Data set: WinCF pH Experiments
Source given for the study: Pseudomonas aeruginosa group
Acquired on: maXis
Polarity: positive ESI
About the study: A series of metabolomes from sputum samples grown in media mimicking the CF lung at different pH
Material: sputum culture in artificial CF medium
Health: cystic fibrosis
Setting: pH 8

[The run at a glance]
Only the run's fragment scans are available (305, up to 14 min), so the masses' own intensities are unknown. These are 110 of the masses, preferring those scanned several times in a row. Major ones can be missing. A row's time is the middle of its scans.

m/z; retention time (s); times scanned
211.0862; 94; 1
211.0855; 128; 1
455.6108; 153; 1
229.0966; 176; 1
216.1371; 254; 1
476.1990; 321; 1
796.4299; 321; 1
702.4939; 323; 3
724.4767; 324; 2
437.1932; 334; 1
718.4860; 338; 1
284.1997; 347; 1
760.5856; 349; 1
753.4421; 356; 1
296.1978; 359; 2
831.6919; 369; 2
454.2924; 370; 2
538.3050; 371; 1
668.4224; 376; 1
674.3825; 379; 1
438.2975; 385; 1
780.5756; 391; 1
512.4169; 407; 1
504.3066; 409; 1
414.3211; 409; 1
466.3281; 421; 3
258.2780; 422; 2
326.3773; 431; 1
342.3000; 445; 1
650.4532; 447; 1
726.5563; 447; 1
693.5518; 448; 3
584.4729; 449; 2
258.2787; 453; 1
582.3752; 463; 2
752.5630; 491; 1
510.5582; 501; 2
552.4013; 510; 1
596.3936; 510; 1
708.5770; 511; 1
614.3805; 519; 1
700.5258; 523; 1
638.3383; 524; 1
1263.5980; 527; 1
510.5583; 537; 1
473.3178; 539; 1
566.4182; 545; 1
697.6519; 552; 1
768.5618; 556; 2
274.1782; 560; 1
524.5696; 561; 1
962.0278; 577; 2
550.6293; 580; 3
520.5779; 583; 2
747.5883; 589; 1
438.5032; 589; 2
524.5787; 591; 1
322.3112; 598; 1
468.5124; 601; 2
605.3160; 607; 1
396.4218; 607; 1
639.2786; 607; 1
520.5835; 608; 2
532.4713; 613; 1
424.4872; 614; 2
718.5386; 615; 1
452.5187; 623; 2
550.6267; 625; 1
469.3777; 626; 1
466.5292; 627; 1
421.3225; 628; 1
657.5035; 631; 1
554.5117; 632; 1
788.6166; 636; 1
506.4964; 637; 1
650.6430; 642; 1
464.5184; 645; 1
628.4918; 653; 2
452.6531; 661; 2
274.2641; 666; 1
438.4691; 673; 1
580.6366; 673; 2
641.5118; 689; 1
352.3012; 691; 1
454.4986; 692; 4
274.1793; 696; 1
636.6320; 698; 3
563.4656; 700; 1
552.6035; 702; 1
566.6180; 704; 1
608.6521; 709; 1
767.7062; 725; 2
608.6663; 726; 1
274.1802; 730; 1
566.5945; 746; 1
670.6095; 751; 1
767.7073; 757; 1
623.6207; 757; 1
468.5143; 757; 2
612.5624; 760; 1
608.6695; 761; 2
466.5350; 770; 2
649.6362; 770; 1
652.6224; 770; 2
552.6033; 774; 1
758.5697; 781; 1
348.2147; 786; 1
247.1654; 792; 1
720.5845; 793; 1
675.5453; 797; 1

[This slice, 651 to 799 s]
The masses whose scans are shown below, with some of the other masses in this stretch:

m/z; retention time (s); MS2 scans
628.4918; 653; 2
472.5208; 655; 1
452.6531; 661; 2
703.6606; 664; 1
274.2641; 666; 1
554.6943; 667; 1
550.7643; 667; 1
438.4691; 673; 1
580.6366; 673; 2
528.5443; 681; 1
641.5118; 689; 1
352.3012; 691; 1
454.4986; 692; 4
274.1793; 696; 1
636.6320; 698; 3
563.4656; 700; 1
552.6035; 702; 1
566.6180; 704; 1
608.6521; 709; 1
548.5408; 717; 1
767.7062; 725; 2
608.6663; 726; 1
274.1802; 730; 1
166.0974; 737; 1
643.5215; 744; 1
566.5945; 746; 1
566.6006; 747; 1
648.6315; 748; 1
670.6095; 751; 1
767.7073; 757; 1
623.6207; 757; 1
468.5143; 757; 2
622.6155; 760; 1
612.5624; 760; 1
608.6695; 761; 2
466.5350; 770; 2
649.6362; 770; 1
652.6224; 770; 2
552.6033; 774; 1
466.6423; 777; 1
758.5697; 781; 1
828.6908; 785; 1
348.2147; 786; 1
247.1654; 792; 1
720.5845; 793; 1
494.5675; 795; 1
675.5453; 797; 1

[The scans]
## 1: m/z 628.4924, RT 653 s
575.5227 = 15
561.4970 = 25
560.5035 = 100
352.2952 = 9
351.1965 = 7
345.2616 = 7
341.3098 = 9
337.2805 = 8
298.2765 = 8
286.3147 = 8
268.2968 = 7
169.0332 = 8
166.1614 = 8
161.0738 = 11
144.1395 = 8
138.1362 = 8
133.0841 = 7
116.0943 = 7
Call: Not annotated.

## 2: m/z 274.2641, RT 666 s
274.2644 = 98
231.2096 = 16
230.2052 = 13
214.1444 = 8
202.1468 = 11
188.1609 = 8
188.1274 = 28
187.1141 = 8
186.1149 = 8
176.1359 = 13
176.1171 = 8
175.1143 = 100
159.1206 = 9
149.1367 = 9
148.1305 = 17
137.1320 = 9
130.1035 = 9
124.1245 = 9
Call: No annotation.

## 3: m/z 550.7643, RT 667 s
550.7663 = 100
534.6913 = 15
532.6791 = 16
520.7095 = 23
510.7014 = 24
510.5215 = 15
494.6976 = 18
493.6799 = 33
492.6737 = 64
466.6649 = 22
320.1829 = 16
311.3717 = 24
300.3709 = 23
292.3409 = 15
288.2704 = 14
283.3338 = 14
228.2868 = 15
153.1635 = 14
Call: By mass alone: 153.1635 C11H21+.

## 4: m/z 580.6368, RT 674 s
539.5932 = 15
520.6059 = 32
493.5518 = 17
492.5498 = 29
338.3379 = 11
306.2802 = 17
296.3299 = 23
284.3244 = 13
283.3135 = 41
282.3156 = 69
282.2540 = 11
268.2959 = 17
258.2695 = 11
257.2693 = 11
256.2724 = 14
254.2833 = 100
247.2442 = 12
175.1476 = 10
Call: Best ion formula, uncertain: C39H82NO+. A better scan would help confirm this.

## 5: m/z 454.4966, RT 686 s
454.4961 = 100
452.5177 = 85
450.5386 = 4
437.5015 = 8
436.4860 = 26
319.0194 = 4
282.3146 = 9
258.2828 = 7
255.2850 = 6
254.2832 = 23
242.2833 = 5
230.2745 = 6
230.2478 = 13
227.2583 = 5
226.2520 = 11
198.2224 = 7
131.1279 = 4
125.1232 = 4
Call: Ion C30H64NO+, likely [M+H]+ of C30H63NO; structure open.

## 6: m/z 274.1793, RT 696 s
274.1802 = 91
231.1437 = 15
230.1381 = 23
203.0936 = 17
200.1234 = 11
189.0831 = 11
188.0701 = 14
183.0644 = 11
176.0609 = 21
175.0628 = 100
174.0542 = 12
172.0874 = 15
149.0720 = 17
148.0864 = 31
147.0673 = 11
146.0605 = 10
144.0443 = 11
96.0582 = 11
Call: Ion C17H24NO2+, likely [M+H]+ of C17H23NO2; structure open.
Possible structures for C17H23NO2 [M+H]+ (probability):
  3-hydroxy-2-octyl-1H-quinolin-4-one, CCCCCCCCc1nc2ccccc2c(O)c1O (in silico) 0.11
  4-hydroxy-3-octyl-1H-quinolin-2-one, CCCCCCCCc1c(O)c2ccccc2[nH]c1=O 0.05
  none of these 0.84
Annotated peaks:
  m/z 144.0443 C9H6NO+
  m/z 146.0605 C9H8NO+
  m/z 147.0673 C9H9NO+•
  m/z 172.0874 C12H12O+•
  m/z 174.0542 C10H8NO2+
  m/z 175.0628 C10H9NO2+•
  m/z 188.0701 C11H10NO2+ (C6H14 lost)
  m/z 203.0936 C12H13NO2+•
  m/z 274.1802 precursor

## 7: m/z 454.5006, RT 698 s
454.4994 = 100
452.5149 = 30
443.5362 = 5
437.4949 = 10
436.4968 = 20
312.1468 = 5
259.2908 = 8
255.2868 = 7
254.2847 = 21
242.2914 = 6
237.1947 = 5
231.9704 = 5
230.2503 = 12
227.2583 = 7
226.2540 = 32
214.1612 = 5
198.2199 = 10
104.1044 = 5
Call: Ion formula C30H64NO+; adduct and structure open. A better scan would help confirm this.

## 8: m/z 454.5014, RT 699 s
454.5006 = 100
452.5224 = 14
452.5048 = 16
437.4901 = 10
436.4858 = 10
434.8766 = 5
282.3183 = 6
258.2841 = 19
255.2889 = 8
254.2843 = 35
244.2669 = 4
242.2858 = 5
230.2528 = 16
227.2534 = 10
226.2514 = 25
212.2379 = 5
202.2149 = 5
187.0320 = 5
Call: Ion formula C30H64NO+; adduct and structure open. A better scan would help confirm this.

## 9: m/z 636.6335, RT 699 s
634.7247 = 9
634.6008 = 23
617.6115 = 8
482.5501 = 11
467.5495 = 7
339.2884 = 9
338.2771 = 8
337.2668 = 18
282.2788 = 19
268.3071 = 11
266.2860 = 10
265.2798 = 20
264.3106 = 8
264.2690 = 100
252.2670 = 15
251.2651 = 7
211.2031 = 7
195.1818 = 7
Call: Tentatively the lipid Cer 41:1;O2 (C41H81NO3, [M+H]+). A better scan would help confirm this.
Annotated peaks:
  m/z 252.2670 C17H34N+
  m/z 264.2690 C18H34N+
  m/z 282.2788 C18H36NO+
  m/z 339.2884 C21H39O3+

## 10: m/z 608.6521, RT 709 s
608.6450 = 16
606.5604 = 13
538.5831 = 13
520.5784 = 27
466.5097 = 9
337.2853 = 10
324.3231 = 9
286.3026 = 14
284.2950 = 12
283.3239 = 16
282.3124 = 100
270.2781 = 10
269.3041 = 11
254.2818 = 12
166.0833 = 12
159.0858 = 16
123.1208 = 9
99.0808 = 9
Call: By mass alone: 99.0808 C6H11O+.

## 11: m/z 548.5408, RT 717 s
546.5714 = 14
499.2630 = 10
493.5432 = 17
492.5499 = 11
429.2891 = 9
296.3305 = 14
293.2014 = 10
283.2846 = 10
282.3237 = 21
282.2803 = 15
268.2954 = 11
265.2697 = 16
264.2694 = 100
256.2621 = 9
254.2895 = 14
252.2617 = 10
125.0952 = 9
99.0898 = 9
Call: The fragments point to ceramide: Cer 18:1;O2/18:0, C36H71NO3, [M+H-H2O]+. Double-bond positions are not determined.
Annotated peaks:
  m/z 125.0952 C8H13O+
  m/z 256.2621 C16H34NO+
  m/z 264.2694 C18H34N+
  m/z 282.2803 C18H36NO+
  m/z 296.3305 C20H42N+
  m/z 492.5499 C34H70N+ (C2O2 lost)

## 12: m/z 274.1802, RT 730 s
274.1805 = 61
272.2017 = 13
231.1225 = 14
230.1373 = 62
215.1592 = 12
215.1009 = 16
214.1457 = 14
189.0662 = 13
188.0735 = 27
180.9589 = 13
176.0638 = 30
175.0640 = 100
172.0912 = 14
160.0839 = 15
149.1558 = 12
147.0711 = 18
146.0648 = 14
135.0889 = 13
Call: Ion formula C17H24NO2+; adduct and structure open. Some main peaks are unassigned, so the spectrum may be mixed.

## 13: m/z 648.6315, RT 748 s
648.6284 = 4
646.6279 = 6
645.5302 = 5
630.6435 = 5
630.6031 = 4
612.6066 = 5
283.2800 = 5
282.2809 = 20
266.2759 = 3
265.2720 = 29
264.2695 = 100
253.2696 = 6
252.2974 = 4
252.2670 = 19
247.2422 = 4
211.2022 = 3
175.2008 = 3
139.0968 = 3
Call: The fragments point to ceramide: Cer 18:1;O2/24:1, C42H81NO3, [M+H]+.
Annotated peaks:
  m/z 252.2670 C17H34N+
  m/z 264.2695 C18H34N+
  m/z 612.6066 C42H78NO+ (2 H2O lost)
  m/z 648.6284 precursor

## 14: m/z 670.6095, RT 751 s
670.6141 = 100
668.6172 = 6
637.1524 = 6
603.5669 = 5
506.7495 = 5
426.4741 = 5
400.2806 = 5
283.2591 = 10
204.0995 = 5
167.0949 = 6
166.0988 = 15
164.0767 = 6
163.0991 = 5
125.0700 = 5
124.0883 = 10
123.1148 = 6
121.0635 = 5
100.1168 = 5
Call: Appears at about the same time as scan 13, and together they fit one molecule, C42H81NO3, as [M+H]+ there and [M+Na]+ here. That would make the ion C42H81NNaO3+.

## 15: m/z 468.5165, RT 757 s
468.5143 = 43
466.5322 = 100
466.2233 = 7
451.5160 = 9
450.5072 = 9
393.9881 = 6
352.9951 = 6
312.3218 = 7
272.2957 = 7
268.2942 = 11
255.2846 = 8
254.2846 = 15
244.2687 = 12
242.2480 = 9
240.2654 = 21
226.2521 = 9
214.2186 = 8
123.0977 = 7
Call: Best ion formula, uncertain: C31H66NO+. A better scan would help confirm this. Some main peaks are unassigned, so the spectrum may be mixed.

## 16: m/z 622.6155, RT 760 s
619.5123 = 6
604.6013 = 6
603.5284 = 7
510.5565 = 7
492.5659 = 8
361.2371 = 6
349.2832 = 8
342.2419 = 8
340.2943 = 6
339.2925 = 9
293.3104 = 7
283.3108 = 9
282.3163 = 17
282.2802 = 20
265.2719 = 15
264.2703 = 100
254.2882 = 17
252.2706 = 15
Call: Level 3: Cer 18:1;O2/22:0 | C40H79NO3 | [M+H]+. Double-bond positions are not determined.
Annotated peaks:
  m/z 282.2802 C18H36NO+
  m/z 282.3163 C19H40N+
  m/z 604.6013 C40H78NO2+ (H2O lost)

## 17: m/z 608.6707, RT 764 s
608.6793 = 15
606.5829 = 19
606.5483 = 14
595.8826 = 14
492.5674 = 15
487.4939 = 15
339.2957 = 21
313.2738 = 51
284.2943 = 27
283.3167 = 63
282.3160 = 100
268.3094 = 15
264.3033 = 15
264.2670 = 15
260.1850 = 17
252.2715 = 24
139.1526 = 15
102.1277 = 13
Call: Best ion formula, uncertain: C41H86NO+. Some main peaks are unassigned, so the spectrum may be mixed.

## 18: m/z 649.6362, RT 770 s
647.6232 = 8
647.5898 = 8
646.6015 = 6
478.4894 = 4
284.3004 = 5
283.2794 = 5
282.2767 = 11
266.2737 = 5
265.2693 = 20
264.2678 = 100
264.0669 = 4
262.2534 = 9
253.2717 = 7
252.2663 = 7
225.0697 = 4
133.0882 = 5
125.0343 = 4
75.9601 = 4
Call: Tentatively the lipid Cer 42:2;O2 (C42H81NO3, [M+H]+). What was isolated is the M+1 isotope of that ion.

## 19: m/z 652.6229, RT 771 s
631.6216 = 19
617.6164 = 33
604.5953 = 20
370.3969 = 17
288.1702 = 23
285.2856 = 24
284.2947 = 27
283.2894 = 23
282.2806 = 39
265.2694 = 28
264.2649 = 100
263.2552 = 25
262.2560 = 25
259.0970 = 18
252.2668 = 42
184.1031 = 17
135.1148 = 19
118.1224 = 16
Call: Best ion formula, uncertain: C41H82NO4+. Some main peaks are unassigned, so the spectrum may be mixed.

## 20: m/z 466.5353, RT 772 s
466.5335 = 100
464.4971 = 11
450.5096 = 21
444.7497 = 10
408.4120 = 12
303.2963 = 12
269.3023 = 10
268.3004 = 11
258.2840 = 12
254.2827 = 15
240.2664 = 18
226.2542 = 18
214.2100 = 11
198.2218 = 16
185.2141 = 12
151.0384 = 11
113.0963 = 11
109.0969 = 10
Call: Best ion formula, uncertain: C32H68N+.

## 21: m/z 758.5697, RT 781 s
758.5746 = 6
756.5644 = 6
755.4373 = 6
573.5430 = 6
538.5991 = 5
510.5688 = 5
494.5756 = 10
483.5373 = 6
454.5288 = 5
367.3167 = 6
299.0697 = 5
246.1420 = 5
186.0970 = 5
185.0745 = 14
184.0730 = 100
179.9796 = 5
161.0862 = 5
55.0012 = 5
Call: Lipid: PC 34:2 (C42H80NO8P, [M+H]+). Sum composition; the individual chains are not resolved.
Annotated peaks:
  m/z 184.0730 C5H15NO4P+
  m/z 573.5430 C35H73O5+
  m/z 758.5746 precursor

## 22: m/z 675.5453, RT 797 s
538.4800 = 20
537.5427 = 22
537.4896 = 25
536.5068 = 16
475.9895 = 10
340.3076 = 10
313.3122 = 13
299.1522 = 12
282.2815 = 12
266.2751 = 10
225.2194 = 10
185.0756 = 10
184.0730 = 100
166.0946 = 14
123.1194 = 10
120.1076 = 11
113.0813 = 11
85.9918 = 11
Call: SM 32:1;O2, C37H75N2O6P, [M+H]+; sphingomyelin by its class-specific fragments.
Annotated peaks:
  m/z 184.0730 C5H15NO4P+

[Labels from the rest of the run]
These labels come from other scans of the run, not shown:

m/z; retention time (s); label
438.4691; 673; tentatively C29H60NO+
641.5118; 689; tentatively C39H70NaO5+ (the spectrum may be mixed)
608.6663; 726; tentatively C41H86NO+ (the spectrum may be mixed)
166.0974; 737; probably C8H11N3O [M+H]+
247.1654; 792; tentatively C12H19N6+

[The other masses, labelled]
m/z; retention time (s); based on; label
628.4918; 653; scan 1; unknown
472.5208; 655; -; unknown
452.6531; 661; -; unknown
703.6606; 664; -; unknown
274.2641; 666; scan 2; unknown
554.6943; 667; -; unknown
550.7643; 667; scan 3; unknown
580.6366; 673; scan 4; tentatively C39H82NO+
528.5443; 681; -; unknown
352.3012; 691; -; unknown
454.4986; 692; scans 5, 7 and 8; probably C30H63NO [M+H]+
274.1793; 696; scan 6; probably C17H23NO2 [M+H]+
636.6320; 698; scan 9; tentatively Cer 41:1;O2, C41H81NO3 [M+H]+
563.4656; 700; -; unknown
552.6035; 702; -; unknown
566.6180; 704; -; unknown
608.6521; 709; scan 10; unknown
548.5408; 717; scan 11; Cer 18:1;O2/18:0, C36H71NO3 [M+H-H2O]+
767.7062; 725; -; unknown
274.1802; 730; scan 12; probably C17H24NO2+ (the spectrum may be mixed)
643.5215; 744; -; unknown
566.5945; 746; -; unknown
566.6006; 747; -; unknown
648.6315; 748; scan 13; Cer 18:1;O2/24:1, C42H81NO3 [M+H]+
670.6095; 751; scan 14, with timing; probably [M+Na]+ of the molecule that gives 648.6315 (Cer 18:1;O2/24:1)
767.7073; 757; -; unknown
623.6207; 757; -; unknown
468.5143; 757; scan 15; tentatively C31H66NO+ (the spectrum may be mixed)
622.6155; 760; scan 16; Cer 18:1;O2/22:0, C40H79NO3 [M+H]+
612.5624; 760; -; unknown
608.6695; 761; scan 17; tentatively C41H86NO+ (the spectrum may be mixed)
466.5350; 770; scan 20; tentatively C32H68N+
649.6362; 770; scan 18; perhaps an isotope peak of C42H82NO3+
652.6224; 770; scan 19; tentatively C41H82NO4+ (the spectrum may be mixed)
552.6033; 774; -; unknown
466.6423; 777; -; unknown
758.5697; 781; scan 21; PC 34:2, C42H80NO8P [M+H]+
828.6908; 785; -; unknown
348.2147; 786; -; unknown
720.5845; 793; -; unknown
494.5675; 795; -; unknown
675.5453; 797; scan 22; SM 32:1;O2, C37H75N2O6P [M+H]+

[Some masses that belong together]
- At 748 s, 2 masses probably come from one molecule, Cer 18:1;O2/24:1 (C42H81NO3): 648.6315 [M+H]+ and 670.6095 [M+Na]+.